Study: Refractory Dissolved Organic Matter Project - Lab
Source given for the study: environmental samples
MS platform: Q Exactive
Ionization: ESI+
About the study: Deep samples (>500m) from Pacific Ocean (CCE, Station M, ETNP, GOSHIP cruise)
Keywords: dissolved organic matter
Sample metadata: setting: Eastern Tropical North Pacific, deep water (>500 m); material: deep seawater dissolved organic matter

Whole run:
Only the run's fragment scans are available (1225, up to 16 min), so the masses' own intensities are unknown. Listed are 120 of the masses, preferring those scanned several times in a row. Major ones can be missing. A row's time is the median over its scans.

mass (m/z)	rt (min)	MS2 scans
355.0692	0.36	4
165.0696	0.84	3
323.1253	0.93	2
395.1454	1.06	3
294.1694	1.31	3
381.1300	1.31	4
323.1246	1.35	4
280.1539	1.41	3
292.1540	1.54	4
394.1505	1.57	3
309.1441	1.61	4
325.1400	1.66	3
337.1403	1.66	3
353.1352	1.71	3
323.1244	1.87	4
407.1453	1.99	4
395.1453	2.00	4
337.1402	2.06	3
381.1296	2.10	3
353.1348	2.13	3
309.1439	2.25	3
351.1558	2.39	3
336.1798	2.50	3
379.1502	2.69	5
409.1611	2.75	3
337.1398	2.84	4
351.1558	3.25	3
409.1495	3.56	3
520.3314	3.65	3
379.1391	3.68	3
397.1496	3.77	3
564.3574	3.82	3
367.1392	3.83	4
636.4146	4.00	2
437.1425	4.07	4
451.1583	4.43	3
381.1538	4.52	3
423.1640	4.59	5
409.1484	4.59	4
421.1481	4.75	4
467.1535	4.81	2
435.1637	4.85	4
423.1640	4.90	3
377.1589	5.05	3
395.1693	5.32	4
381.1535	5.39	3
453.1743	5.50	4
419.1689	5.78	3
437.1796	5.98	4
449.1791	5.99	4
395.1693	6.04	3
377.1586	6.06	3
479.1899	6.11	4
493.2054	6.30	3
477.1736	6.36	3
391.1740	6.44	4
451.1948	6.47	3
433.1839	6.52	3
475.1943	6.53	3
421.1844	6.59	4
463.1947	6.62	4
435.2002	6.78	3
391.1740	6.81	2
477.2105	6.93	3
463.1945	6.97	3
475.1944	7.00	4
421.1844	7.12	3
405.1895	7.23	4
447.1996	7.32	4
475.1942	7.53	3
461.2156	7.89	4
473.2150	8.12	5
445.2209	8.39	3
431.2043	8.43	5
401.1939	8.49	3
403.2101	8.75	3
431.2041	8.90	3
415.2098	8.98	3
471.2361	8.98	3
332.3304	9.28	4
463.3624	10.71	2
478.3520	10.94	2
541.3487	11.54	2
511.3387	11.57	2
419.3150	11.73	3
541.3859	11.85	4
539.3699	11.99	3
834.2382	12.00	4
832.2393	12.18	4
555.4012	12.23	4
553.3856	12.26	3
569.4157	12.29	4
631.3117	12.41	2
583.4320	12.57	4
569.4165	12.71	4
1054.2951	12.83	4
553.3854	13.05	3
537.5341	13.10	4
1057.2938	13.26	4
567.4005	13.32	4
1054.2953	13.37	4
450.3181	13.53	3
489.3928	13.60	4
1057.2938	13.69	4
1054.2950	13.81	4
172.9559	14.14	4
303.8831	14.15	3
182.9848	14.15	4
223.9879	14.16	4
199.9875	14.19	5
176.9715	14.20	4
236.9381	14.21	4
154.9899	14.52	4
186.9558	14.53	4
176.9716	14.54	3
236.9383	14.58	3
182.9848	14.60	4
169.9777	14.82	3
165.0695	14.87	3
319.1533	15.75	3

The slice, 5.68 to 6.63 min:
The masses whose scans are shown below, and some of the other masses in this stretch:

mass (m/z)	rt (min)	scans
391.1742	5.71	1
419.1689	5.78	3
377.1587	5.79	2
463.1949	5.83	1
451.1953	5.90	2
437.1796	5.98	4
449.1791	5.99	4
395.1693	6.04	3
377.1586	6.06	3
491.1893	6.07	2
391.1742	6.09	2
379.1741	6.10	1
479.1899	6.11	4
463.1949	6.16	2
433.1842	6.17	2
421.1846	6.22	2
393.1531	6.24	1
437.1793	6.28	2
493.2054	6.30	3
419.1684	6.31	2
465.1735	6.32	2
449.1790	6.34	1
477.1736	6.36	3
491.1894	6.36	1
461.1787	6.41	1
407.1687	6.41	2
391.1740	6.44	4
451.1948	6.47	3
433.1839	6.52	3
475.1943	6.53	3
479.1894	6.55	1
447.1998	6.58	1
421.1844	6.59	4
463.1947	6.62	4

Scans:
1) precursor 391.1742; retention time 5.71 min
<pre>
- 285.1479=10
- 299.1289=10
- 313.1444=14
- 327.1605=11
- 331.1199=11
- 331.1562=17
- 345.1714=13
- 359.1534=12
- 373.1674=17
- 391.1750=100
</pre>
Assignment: Composition C21H27O7+; not identified further. A better scan would help confirm this.

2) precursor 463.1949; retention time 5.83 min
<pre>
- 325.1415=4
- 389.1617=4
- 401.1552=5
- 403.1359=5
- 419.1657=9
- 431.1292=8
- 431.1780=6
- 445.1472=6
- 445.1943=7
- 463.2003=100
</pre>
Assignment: Ion formula probably C24H31O9+.

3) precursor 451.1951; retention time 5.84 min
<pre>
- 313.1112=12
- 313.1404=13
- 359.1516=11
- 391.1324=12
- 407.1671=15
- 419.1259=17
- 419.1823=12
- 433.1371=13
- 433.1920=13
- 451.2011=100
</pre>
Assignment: Ion formula probably C23H31O9+.

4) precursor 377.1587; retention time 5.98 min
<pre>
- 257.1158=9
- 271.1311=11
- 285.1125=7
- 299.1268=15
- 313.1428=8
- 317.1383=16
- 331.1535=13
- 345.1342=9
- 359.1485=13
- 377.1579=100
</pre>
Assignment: Composition C20H25O7+; not identified further. (p = 0.99).
Annotated peaks: 257.1158 = C16H17O3+; 271.1311 = C17H19O3+; 299.1268 = C18H19O4+ (C2H6O3 lost); 313.1428 = C19H21O4+ (CH2O2 + H2O lost); 317.1383 = C18H21O5+ (C2H4O2 lost); 331.1535 = C19H23O5+ (CH2O2 lost); 359.1485 = C20H23O6+ (H2O lost); 377.1579 = C20H25O7+ (precursor)

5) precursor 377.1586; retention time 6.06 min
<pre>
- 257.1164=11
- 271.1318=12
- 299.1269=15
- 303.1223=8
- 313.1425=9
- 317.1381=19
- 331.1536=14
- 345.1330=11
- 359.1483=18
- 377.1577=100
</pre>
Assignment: Composition C20H25O7+; not identified further. (p = 0.99).
Annotated peaks: 257.1164 = C16H17O3+; 271.1318 = C17H19O3+; 299.1269 = C18H19O4+ (C2H6O3 lost); 303.1223 = C17H19O5+ (C3H6O2 lost); 313.1425 = C19H21O4+ (CH2O2 + H2O lost); 317.1381 = C18H21O5+ (C2H4O2 lost); 331.1536 = C19H23O5+ (CH2O2 lost); 345.1330 = C19H21O6+ (CH4O lost); 359.1483 = C20H23O6+ (H2O lost); 377.1577 = C20H25O7+ (precursor)

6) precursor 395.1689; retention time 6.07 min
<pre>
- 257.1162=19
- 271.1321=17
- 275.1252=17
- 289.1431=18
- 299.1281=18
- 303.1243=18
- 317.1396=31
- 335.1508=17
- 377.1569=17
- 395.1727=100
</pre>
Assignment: Neutral losses: H2O to 377.1569. No confident formula. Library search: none.

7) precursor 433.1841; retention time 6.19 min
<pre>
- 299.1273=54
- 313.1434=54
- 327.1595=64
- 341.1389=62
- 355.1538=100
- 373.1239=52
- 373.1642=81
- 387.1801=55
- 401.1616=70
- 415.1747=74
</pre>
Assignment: No confident formula. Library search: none.

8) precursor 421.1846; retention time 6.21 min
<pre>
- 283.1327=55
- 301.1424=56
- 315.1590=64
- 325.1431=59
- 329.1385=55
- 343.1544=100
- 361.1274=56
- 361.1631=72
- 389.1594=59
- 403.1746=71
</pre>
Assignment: Neutral losses: C2H4O2 to 361.1631. Candidate ion formulas, none certain: C23H25N4O4+ 0.10. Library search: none.

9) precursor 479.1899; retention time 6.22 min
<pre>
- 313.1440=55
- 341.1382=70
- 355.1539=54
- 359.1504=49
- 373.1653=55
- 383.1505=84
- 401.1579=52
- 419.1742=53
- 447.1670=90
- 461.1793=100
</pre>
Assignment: Neutral losses: H2O to 461.1793. No confident formula. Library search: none.

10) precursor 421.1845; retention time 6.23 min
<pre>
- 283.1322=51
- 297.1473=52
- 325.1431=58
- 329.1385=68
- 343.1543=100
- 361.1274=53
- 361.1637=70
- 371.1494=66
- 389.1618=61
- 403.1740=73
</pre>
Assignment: Neutral losses: H2O to 403.1740, C2H4O2 to 361.1637. Candidate ion formulas, none certain: C23H25N4O4+ 0.09. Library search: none.

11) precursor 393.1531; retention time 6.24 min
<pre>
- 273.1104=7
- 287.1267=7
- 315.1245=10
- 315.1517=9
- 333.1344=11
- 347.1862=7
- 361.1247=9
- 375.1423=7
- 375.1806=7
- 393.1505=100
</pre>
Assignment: Likely formula C20H24O8 ([M+H]+, ion C20H25O8+). (p = 0.87).
Annotated peaks: 273.1104 = C16H17O4+; 287.1267 = C17H19O4+; 375.1423 = C20H23O7+ (H2O lost); 393.1505 = C20H25O8+ (precursor)

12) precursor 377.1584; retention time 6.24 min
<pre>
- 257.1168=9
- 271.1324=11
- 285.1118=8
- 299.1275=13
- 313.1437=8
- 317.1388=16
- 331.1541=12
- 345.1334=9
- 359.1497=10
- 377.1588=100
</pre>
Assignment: Likely formula C20H24O7 ([M+H]+, ion C20H25O7+). (p = 0.80).
Annotated peaks: 257.1168 = C16H17O3+; 271.1324 = C17H19O3+; 285.1118 = C17H17O4+ (C3H8O3 lost); 299.1275 = C18H19O4+ (C2H6O3 lost); 377.1588 = C20H25O7+ (precursor)

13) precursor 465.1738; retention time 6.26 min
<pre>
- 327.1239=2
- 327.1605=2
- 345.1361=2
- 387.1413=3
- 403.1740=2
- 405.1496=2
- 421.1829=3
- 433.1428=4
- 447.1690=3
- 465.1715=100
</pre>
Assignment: Ion formula probably C23H29O10+. A better scan would help confirm this.

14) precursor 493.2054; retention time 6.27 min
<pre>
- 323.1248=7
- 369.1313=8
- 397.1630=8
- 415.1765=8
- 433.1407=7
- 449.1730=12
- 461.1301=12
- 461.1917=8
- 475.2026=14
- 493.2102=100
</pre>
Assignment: Likely formula C25H32O10 ([M+H]+, ion C25H33O10+).

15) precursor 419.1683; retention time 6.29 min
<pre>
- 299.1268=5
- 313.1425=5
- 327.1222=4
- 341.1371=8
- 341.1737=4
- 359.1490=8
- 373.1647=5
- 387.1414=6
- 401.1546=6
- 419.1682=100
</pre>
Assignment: Ion formula probably C22H27O8+. (p = 0.88).
Annotated peaks: 299.1268 = C18H19O4+; 313.1425 = C19H21O4+; 327.1222 = C19H19O5+ (C3H8O3 lost); 341.1371 = C20H21O5+ (C2H6O3 lost); 341.1737 = C21H25O4+ (CH2O4 lost); 387.1414 = C21H23O7+ (CH4O lost); 419.1682 = C22H27O8+ (precursor)

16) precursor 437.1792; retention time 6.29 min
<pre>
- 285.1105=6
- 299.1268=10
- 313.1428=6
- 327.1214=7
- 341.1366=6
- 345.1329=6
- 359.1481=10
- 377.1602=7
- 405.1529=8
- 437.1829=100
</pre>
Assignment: Neutral losses: CH4O to 405.1529. Candidate ion formulas, none certain: C22H29O9+ 0.89. If right, neutral C22H28O9, [M+H]+. Under C22H29O9+: peaks explained: 405.1529 C21H25O8+, 359.1481 C20H23O6+, 345.1329 C19H21O6+, 341.1366 C20H21O5+, 327.1214 C19H19O5+, 313.1428 C19H21O4+, 299.1268 C18H19O4+, 285.1105 C17H17O4+. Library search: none.

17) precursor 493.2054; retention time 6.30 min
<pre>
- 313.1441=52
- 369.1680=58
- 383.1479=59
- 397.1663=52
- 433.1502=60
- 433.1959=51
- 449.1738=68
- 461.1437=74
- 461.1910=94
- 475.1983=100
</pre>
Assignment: Ion formula probably C25H33O10+. A better scan would help confirm this.

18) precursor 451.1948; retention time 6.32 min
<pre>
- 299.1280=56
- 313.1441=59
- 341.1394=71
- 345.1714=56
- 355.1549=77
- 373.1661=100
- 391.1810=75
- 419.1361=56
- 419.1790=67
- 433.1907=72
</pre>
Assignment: Ion formula probably C23H31O9+. A better scan would help confirm this.

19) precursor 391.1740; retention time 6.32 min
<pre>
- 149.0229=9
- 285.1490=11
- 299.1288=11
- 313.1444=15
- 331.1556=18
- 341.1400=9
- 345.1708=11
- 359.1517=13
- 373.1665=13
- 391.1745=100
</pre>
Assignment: Composition C21H27O7+; not identified further. A better scan would help confirm this.

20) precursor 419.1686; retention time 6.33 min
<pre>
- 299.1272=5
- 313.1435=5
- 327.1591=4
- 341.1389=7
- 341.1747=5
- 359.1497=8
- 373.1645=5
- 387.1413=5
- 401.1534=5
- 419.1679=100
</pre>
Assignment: Ion formula probably C22H27O8+. (p = 0.88).
Annotated peaks: 299.1272 = C18H19O4+; 341.1747 = C21H25O4+ (CH2O4 lost); 373.1645 = C21H25O6+ (CH2O2 lost); 387.1413 = C21H23O7+ (CH4O lost); 419.1679 = C22H27O8+ (precursor)

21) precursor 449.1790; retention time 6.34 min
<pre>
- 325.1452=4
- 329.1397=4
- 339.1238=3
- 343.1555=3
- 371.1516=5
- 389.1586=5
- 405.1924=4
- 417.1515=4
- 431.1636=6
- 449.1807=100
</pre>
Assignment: Composition C23H29O9+; not identified further. A better scan would help confirm this.

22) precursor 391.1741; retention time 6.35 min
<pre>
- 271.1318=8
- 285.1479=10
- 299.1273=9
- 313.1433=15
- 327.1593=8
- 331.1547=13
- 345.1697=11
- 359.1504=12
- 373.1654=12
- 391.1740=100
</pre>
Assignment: Likely formula C21H26O7 ([M+H]+, ion C21H27O7+). (p = 0.94).
Annotated peaks: 271.1318 = C17H19O3+; 285.1479 = C18H21O3+; 299.1273 = C18H19O4+ (C3H8O3 lost); 313.1433 = C19H21O4+ (C2H6O3 lost); 391.1740 = C21H27O7+ (precursor)

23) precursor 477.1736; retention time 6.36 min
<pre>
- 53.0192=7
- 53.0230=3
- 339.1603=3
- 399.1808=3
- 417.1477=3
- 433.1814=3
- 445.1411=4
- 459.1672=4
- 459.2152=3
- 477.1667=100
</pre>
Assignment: Neutral losses: CO2 to 433.1814. No confident formula. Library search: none.

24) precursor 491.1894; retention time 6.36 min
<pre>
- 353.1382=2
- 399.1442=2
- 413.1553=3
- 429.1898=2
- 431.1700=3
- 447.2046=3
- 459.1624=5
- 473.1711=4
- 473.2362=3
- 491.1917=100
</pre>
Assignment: Ion formula probably C25H31O10+. (p = 0.57).
Annotated peaks: 353.1382 = C21H21O5+; 429.1898 = C24H29O7+ (CH2O3 lost); 431.1700 = C23H27O8+ (C2H4O2 lost); 459.1624 = C24H27O9+ (CH4O lost); 491.1917 = C25H31O10+ (precursor)

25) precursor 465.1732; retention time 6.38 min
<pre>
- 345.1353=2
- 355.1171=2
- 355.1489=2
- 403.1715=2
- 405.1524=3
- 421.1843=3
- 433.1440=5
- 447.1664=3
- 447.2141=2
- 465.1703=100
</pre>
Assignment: Ion formula probably C22H24F3N4O4+. (p = 0.58).
Annotated peaks: 355.1171 = C18H16FN4O3+; 403.1715 = C21H22F3N4O+ (CH2O3 lost); 405.1524 = C20H20F3N4O2+ (C2H4O2 lost); 421.1843 = C21H24F3N4O2+ (CO2 lost); 465.1703 = C22H24F3N4O4+ (precursor)

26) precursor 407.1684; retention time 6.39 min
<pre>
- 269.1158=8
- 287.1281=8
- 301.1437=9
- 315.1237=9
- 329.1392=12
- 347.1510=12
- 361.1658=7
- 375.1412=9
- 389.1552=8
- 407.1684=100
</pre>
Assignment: Composition C21H27O8+; not identified further. A better scan would help confirm this.

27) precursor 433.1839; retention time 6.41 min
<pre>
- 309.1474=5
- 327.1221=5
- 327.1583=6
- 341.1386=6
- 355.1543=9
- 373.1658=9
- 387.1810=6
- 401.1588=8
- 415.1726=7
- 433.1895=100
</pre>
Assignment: Neutral losses: H2O to 415.1726. No confident formula. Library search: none.

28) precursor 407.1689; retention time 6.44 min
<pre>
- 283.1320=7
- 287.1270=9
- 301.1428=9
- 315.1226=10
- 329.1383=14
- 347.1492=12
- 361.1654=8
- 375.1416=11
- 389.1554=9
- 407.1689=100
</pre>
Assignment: Likely formula C21H26O8 ([M+H]+, ion C21H27O8+). (p = 0.87).
Annotated peaks: 283.1320 = C18H19O3+; 287.1270 = C17H19O4+; 301.1428 = C18H21O4+; 315.1226 = C18H19O5+ (C3H8O3 lost); 329.1383 = C19H21O5+ (C2H6O3 lost); 375.1416 = C20H23O7+ (CH4O lost); 407.1689 = C21H27O8+ (precursor)

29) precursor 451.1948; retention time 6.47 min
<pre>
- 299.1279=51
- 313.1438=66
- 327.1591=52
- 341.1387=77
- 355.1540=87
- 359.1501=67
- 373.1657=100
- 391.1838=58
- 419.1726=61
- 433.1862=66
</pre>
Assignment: Likely formula C23H30O9 ([M+H]+, ion C23H31O9+).

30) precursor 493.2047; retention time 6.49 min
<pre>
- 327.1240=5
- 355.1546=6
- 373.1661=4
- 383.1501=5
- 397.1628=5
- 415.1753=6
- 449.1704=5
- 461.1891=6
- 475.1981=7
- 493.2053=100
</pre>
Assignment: Ion formula probably C25H33O10+. A better scan would help confirm this.

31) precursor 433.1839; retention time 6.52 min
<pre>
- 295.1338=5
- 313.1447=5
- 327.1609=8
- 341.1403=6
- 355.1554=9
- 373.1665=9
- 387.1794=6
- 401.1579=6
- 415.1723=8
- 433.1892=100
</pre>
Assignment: Elutes with scan 29, and the two masses fit one molecule, C23H30O9, as [M+H]+ there and [M+H-H2O]+ here. Without that clue: Neutral losses: H2O to 415.1723, CH4O to 401.1579. No confident formula. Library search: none.

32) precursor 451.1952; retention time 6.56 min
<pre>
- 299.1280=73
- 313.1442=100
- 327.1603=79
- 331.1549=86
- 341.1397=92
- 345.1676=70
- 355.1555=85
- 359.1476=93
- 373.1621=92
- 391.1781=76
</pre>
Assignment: Likely formula C23H30O9 ([M+H]+, ion C23H31O9+).

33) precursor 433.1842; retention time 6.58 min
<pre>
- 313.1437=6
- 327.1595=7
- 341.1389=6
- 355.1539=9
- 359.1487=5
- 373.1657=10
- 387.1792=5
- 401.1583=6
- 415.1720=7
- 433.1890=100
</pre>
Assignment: Elutes with scan 29, and the two masses fit one molecule, C23H30O9, as [M+H]+ there and [M+H-H2O]+ here. Without that clue: Neutral losses: H2O to 415.1720, CH4O to 401.1583, CH2O2 to 387.1792. No confident formula. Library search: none.

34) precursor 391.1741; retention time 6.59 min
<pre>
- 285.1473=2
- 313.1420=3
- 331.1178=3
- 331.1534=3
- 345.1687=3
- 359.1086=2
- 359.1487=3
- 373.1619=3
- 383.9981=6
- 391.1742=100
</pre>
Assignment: Likely formula C21H26O7 ([M+H]+, ion C21H27O7+). (p = 0.90). Class: Prenol lipids.
Annotated peaks: 285.1473 = C18H21O3+; 313.1420 = C19H21O4+ (C2H6O3 lost); 331.1534 = C19H23O5+ (C2H4O2 lost); 345.1687 = C20H25O5+ (CH2O2 lost); 359.1487 = C20H23O6+ (CH4O lost); 373.1619 = C21H25O6+ (H2O lost); 391.1742 = C21H27O7+ (precursor)
Candidates for C21H26O7 [M+H]+, with the chance of each: Salvinorin B, COC(=O)C1CC(O)C(=O)C2C1(C)CCC1C(=O)OC(c3ccoc3)CC12C, p=50%; none of these, p=50%

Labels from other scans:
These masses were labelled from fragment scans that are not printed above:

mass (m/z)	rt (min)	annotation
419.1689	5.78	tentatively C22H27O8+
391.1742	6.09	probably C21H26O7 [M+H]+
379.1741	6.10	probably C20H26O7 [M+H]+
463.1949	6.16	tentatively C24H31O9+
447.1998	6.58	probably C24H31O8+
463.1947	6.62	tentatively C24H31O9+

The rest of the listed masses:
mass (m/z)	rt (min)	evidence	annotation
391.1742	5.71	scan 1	probably C21H27O7+
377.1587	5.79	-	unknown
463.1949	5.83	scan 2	tentatively C24H31O9+
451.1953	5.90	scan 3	tentatively C23H31O9+
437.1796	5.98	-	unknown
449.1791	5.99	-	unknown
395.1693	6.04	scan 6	unknown
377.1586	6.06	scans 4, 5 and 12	probably C20H24O7 [M+H]+
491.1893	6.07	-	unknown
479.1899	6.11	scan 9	unknown
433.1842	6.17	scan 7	unknown
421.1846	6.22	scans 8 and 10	unknown
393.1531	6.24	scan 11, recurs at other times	probably C20H24O8 [M+H]+ (perhaps background, or a peak's tail)
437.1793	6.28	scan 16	unknown
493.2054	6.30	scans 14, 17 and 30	probably C25H32O10 [M+H]+
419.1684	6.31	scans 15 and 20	tentatively C22H27O8+
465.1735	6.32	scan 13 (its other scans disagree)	tentatively C23H29O10+
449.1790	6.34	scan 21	probably C23H29O9+
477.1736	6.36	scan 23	unknown
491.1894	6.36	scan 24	tentatively C25H31O10+
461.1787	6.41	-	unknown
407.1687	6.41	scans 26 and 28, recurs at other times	probably C21H26O8 [M+H]+ (perhaps background, or a peak's tail)
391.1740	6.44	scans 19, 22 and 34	probably C21H26O7 [M+H]+
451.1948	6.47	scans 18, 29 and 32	probably C23H30O9 [M+H]+
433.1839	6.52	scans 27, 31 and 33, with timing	probably [M+H-H2O]+ of the molecule that gives 451.1948 (C23H30O9)
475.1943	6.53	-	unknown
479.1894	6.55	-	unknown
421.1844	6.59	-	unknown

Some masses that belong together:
- At 6.47 min, 2 masses probably come from one molecule, C23H30O9: 451.1948 [M+H]+ and 433.1839 [M+H-H2O]+.